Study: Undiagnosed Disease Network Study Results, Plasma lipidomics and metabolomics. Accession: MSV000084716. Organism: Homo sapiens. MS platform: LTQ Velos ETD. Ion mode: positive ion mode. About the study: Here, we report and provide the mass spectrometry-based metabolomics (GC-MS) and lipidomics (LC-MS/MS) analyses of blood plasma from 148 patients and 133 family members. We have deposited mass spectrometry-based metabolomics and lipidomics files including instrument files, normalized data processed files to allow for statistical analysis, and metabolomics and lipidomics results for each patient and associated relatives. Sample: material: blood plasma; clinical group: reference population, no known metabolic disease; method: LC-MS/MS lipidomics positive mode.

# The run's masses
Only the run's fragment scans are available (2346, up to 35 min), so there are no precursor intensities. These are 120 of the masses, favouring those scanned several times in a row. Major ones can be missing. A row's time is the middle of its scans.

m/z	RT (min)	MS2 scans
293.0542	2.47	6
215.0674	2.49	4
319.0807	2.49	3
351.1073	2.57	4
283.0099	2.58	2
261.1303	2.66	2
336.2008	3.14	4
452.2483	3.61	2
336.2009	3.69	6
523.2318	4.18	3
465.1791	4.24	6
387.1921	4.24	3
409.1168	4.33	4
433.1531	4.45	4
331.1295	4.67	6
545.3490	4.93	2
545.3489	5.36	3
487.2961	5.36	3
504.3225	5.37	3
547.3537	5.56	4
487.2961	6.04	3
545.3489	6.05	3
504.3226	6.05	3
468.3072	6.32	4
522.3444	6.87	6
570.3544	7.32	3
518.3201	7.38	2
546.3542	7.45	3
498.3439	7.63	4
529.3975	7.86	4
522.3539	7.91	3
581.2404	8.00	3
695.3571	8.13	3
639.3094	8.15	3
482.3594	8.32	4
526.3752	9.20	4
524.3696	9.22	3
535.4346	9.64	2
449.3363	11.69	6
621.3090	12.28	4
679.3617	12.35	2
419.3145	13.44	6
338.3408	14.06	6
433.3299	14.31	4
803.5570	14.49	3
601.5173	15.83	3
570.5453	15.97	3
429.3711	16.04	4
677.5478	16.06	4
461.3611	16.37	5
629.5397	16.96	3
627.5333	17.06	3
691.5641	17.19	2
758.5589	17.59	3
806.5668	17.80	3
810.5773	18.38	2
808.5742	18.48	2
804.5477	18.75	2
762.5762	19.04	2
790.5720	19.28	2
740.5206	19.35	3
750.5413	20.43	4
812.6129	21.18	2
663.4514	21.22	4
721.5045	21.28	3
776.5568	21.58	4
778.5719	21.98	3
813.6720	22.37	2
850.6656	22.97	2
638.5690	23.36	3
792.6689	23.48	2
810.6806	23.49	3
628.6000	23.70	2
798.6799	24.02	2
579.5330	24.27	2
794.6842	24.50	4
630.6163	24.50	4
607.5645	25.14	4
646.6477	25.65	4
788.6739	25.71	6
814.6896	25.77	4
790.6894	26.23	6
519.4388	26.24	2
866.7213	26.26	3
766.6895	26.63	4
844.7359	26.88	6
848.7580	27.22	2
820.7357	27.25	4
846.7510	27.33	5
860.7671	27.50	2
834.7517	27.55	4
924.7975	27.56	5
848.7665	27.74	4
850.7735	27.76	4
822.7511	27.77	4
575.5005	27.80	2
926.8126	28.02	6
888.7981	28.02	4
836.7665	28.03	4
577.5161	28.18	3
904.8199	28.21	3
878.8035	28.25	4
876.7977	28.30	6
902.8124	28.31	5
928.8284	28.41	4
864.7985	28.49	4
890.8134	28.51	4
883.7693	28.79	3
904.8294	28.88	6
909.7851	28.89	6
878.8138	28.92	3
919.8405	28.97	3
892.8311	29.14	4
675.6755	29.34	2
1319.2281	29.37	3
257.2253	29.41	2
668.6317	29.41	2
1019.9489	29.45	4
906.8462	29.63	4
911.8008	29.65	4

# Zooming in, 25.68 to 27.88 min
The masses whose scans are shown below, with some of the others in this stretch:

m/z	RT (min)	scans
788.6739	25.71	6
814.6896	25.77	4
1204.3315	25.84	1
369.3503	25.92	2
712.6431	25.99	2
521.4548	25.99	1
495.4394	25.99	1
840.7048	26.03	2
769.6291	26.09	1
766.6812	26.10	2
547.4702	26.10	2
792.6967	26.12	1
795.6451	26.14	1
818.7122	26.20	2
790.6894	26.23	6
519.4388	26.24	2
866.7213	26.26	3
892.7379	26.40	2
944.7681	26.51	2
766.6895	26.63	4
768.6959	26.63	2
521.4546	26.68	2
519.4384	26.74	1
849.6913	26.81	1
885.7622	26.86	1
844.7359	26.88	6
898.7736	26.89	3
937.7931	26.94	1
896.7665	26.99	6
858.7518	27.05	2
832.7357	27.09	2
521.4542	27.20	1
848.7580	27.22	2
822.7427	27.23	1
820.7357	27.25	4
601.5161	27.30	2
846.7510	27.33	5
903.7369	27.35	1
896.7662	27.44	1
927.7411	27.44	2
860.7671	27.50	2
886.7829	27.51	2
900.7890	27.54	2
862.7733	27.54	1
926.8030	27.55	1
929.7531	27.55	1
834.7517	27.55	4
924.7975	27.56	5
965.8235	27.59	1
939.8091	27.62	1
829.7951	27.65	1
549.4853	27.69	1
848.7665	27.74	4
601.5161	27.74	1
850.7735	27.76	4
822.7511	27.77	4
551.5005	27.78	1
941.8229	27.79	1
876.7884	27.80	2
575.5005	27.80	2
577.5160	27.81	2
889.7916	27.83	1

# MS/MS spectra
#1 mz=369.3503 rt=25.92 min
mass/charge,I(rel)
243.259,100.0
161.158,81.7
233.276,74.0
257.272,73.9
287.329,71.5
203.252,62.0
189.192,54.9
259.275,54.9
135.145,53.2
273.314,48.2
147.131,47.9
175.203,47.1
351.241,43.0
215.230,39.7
The ion is C27H45+. This scan alone may not settle the call. Some main peaks are unassigned, so the spectrum may be mixed.

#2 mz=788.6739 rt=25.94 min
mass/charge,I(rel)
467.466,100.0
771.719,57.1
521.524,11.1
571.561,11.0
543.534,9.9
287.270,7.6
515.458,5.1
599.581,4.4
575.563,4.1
The ion is C49H90NO6+. This scan alone may not settle the call.

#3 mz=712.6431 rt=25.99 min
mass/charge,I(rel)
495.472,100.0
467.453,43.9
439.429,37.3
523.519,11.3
Tentative composition C43H86NO6+. Some main peaks are unassigned, so the spectrum may be mixed.

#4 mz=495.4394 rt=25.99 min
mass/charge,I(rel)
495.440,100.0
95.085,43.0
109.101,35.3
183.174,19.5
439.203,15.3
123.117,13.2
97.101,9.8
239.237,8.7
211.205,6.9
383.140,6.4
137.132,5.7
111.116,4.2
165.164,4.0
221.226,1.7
Tentative composition C31H59O4+.
Peak formulas, by exact mass: 95.085 C7H11+; 97.101 C7H13+; 109.101 C8H13+; 111.116 C8H15+; 123.117 C9H15+; 137.132 C10H17+; 165.164 C12H21+; 183.174 C12H23O+; 211.205 C14H27O+; 221.226 C16H29+; 239.237 C16H31O+; 495.440 precursor

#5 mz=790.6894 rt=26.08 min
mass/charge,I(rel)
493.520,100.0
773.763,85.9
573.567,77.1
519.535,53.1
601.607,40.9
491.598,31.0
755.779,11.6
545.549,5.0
The ion is C49H92NO6+. This scan alone may not settle the call.

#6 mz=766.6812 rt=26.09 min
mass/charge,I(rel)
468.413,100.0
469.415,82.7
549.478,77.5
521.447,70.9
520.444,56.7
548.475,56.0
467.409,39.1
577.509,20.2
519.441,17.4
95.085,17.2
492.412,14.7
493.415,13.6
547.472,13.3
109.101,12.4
Tentative composition C47H90NO6+. The selected precursor is its M+2 isotope peak.

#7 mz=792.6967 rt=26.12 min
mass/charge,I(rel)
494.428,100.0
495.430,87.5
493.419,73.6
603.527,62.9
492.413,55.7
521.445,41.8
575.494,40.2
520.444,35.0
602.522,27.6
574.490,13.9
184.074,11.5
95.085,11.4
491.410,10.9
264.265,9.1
Tentative composition C49H92NO6+. The selected precursor is its M+2 isotope peak.

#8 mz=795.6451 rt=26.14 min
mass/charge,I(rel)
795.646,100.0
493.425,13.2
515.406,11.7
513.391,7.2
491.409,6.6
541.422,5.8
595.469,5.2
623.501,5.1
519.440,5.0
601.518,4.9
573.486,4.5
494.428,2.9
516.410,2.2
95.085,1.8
Tentative composition C49H88NaO6+.
Peak formulas, by exact mass: 95.085 C7H11+; 491.409 C31H55O4+; 493.425 C31H57O4+; 515.406 C31H56NaO4+; 519.440 C33H59O4+; 595.469 C37H64NaO4+; 601.518 C39H69O4+; 623.501 C39H68NaO4+; 795.646 precursor

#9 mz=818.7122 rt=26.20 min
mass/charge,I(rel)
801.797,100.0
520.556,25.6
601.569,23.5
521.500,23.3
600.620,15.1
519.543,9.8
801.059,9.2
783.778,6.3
Tentative composition C51H94NO6+. The selected precursor is its M+2 isotope peak.

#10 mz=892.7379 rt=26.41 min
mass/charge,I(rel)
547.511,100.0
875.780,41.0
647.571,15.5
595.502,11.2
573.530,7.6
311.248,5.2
The ion is C57H98NO6+. This scan alone may not settle the call. (p = 0.92).
Peak formulas, by exact mass: 547.511 C39H65N+•

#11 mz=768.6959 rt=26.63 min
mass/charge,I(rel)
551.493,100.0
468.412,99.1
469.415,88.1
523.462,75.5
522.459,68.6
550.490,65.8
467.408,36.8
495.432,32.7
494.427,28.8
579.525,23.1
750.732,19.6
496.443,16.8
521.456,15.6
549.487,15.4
Tentative composition C47H92NO6+. The selected precursor is its M+2 isotope peak.

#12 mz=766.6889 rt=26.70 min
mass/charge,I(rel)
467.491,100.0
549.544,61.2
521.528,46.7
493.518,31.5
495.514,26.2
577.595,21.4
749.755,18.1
The ion is C47H92NO6+. This scan alone may not settle the call.

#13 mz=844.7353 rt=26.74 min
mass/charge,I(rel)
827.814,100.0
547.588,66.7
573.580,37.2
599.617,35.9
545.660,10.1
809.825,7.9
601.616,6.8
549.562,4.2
Tentative composition C53H98NO6+. This scan alone may not settle the call.

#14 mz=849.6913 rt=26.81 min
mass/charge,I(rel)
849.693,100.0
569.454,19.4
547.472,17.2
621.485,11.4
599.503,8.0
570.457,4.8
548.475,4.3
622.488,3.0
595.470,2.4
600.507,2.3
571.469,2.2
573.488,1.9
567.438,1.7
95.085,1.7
Tentative composition C53H94NaO6+.
Peak formulas, by exact mass: 95.085 C7H11+; 547.472 C35H63O4+; 573.488 C37H65O4+; 599.503 C39H67O4+; 621.485 C39H66NaO4+; 849.693 precursor

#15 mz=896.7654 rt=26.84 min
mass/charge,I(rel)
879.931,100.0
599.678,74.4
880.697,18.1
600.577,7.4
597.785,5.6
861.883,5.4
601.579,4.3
Tentative composition C57H102NO6+. This scan alone may not settle the call. Some main peaks are unassigned, so the spectrum may be mixed.

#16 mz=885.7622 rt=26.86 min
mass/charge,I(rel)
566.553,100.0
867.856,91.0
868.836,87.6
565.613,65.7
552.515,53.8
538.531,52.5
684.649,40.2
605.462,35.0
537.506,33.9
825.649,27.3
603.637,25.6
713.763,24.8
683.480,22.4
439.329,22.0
Tentative composition C55H101N2O6+. Another ion of the same compound would help confirm this. (p = 0.71).
Peak formulas, by exact mass: 439.329 C25H45NO5+•; 552.515 C38H66NO+; 566.553 C39H70N2+•; 605.462 C36H63NO6+•; 684.649 C42H86NO5+; 713.763 C49H97N2+

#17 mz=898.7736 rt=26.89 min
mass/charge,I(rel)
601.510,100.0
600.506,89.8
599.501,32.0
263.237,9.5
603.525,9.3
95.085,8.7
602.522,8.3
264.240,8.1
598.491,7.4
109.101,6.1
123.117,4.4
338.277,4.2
The ion is C57H102NO6+. The selected precursor is its M+2 isotope peak.

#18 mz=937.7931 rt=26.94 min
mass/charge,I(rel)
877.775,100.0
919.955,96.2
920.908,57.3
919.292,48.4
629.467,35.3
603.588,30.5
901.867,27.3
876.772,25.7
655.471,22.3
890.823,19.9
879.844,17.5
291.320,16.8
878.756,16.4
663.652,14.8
Tentative composition C59H105N2O6+. Another ion of the same compound would help confirm this.

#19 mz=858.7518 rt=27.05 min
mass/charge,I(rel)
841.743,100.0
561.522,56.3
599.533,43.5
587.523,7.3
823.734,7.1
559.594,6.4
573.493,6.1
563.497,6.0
Tentative composition C54H100NO6+. Some main peaks are unassigned, so the spectrum may be mixed.

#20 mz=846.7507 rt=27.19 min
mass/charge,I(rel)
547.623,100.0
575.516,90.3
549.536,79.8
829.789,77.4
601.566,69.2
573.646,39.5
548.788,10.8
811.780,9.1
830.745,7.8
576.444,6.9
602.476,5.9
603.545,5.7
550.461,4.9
The ion is C53H100NO6+. This scan alone may not settle the call.

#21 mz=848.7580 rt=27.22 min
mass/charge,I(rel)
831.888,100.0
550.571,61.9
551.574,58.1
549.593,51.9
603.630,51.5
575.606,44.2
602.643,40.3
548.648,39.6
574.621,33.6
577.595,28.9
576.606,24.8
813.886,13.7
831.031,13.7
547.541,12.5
Tentative composition C53H100NO6+. The selected precursor is its M+2 isotope peak.

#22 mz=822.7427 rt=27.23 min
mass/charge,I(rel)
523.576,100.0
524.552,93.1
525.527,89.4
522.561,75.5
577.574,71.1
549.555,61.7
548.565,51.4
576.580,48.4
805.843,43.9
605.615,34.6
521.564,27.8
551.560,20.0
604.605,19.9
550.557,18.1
The ion is C51H98NO6+. The selected precursor is its M+2 isotope peak.

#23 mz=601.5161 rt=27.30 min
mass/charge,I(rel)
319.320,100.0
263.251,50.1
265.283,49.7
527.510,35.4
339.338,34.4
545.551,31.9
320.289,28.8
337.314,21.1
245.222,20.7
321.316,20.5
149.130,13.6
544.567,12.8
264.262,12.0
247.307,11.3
Tentative composition C39H69O4+. This scan alone may not settle the call.

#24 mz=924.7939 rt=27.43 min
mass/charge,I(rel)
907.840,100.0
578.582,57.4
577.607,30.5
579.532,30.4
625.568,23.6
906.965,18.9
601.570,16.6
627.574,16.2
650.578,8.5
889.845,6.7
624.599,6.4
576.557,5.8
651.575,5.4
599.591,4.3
The ion is C59H106NO6+. This scan alone may not settle the call.

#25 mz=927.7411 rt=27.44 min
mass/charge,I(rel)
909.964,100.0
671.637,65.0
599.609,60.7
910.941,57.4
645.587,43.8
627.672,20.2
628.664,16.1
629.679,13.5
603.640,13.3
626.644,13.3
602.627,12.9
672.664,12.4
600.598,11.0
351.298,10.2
The ion is C59H100NaO6+. This scan alone may not settle the call.

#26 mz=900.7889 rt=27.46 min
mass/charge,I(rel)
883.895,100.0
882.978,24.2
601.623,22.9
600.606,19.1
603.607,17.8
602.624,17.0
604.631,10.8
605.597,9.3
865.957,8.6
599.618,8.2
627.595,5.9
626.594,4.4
Tentative composition C57H104NO6+. The selected precursor is its M+2 isotope peak.

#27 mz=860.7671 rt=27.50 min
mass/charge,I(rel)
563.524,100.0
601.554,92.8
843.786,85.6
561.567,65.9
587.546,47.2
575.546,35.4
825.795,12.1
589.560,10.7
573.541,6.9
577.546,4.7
The ion is C54H102NO6+. (p = 0.98). Likely class: Glycerolipids. This scan alone may not settle the call.
Peak formulas, by exact mass: 601.554 C40H73O3+

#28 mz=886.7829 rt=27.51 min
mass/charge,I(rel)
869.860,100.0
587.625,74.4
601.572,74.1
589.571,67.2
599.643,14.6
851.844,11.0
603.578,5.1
The ion is C56H104NO6+. This scan alone may not settle the call.

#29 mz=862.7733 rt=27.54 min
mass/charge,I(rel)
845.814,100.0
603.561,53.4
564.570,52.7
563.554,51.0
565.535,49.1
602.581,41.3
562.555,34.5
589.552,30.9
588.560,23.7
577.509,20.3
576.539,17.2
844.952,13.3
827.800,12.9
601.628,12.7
Tentative composition C54H102NO6+. The selected precursor is its M+2 isotope peak.

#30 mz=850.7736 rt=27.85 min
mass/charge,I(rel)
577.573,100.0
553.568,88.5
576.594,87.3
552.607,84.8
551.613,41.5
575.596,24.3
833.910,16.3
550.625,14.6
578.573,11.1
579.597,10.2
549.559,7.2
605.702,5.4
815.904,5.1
Tentative composition C53H102NO6+. The selected precursor is its M+2 isotope peak.

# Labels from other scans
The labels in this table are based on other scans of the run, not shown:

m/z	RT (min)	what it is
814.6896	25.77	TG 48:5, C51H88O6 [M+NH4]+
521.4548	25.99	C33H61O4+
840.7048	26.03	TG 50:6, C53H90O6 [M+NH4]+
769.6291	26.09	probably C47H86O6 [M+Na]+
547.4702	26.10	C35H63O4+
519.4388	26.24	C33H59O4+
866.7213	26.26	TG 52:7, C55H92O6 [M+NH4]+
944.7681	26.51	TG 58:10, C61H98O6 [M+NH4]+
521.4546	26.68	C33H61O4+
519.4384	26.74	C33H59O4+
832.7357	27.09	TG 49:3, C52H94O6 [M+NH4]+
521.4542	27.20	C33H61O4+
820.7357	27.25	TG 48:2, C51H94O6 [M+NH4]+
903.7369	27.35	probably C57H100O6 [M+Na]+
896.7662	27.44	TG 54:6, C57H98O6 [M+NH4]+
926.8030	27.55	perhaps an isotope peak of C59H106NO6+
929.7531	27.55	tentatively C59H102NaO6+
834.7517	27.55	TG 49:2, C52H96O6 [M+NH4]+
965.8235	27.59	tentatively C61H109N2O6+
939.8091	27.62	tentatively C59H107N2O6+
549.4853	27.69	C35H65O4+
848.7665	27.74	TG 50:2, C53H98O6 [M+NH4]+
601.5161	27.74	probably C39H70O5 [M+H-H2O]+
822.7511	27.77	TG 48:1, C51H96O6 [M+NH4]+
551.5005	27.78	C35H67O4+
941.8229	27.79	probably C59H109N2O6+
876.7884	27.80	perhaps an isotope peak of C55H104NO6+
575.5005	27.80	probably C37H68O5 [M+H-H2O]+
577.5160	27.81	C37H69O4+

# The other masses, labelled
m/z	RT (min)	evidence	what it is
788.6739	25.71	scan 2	probably C49H90NO6+
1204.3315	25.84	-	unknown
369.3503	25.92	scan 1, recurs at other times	probably C27H45+ (the spectrum may be mixed) (perhaps background, or a peak's tail)
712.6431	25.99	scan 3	tentatively C43H86NO6+ (the spectrum may be mixed)
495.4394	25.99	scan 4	tentatively C31H59O4+
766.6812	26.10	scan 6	perhaps an isotope peak of C47H90NO6+
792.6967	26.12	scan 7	perhaps an isotope peak of C49H92NO6+
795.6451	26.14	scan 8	tentatively C49H88NaO6+
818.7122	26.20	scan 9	perhaps an isotope peak of C51H94NO6+
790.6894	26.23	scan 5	probably C49H92NO6+
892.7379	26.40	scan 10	probably C57H98NO6+
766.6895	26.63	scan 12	probably C47H92NO6+
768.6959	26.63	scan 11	perhaps an isotope peak of C47H92NO6+
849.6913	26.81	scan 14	tentatively C53H94NaO6+
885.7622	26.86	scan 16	tentatively C55H101N2O6+
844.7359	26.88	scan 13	tentatively C53H98NO6+
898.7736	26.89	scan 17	perhaps an isotope peak of C57H102NO6+
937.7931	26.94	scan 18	tentatively C59H105N2O6+
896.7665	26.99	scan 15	tentatively C57H102NO6+ (the spectrum may be mixed)
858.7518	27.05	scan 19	tentatively C54H100NO6+ (the spectrum may be mixed)
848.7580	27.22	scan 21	perhaps an isotope peak of C53H100NO6+
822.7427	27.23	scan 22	perhaps an isotope peak of C51H98NO6+
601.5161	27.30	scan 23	tentatively C39H69O4+
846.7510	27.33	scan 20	probably C53H100NO6+
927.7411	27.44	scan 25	probably C59H100NaO6+
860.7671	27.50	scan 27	probably C54H102NO6+
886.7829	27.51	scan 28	probably C56H104NO6+
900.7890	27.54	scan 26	perhaps an isotope peak of C57H104NO6+
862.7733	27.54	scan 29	perhaps an isotope peak of C54H102NO6+
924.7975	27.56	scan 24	probably C59H106NO6+
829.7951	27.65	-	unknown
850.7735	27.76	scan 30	perhaps an isotope peak of C53H102NO6+
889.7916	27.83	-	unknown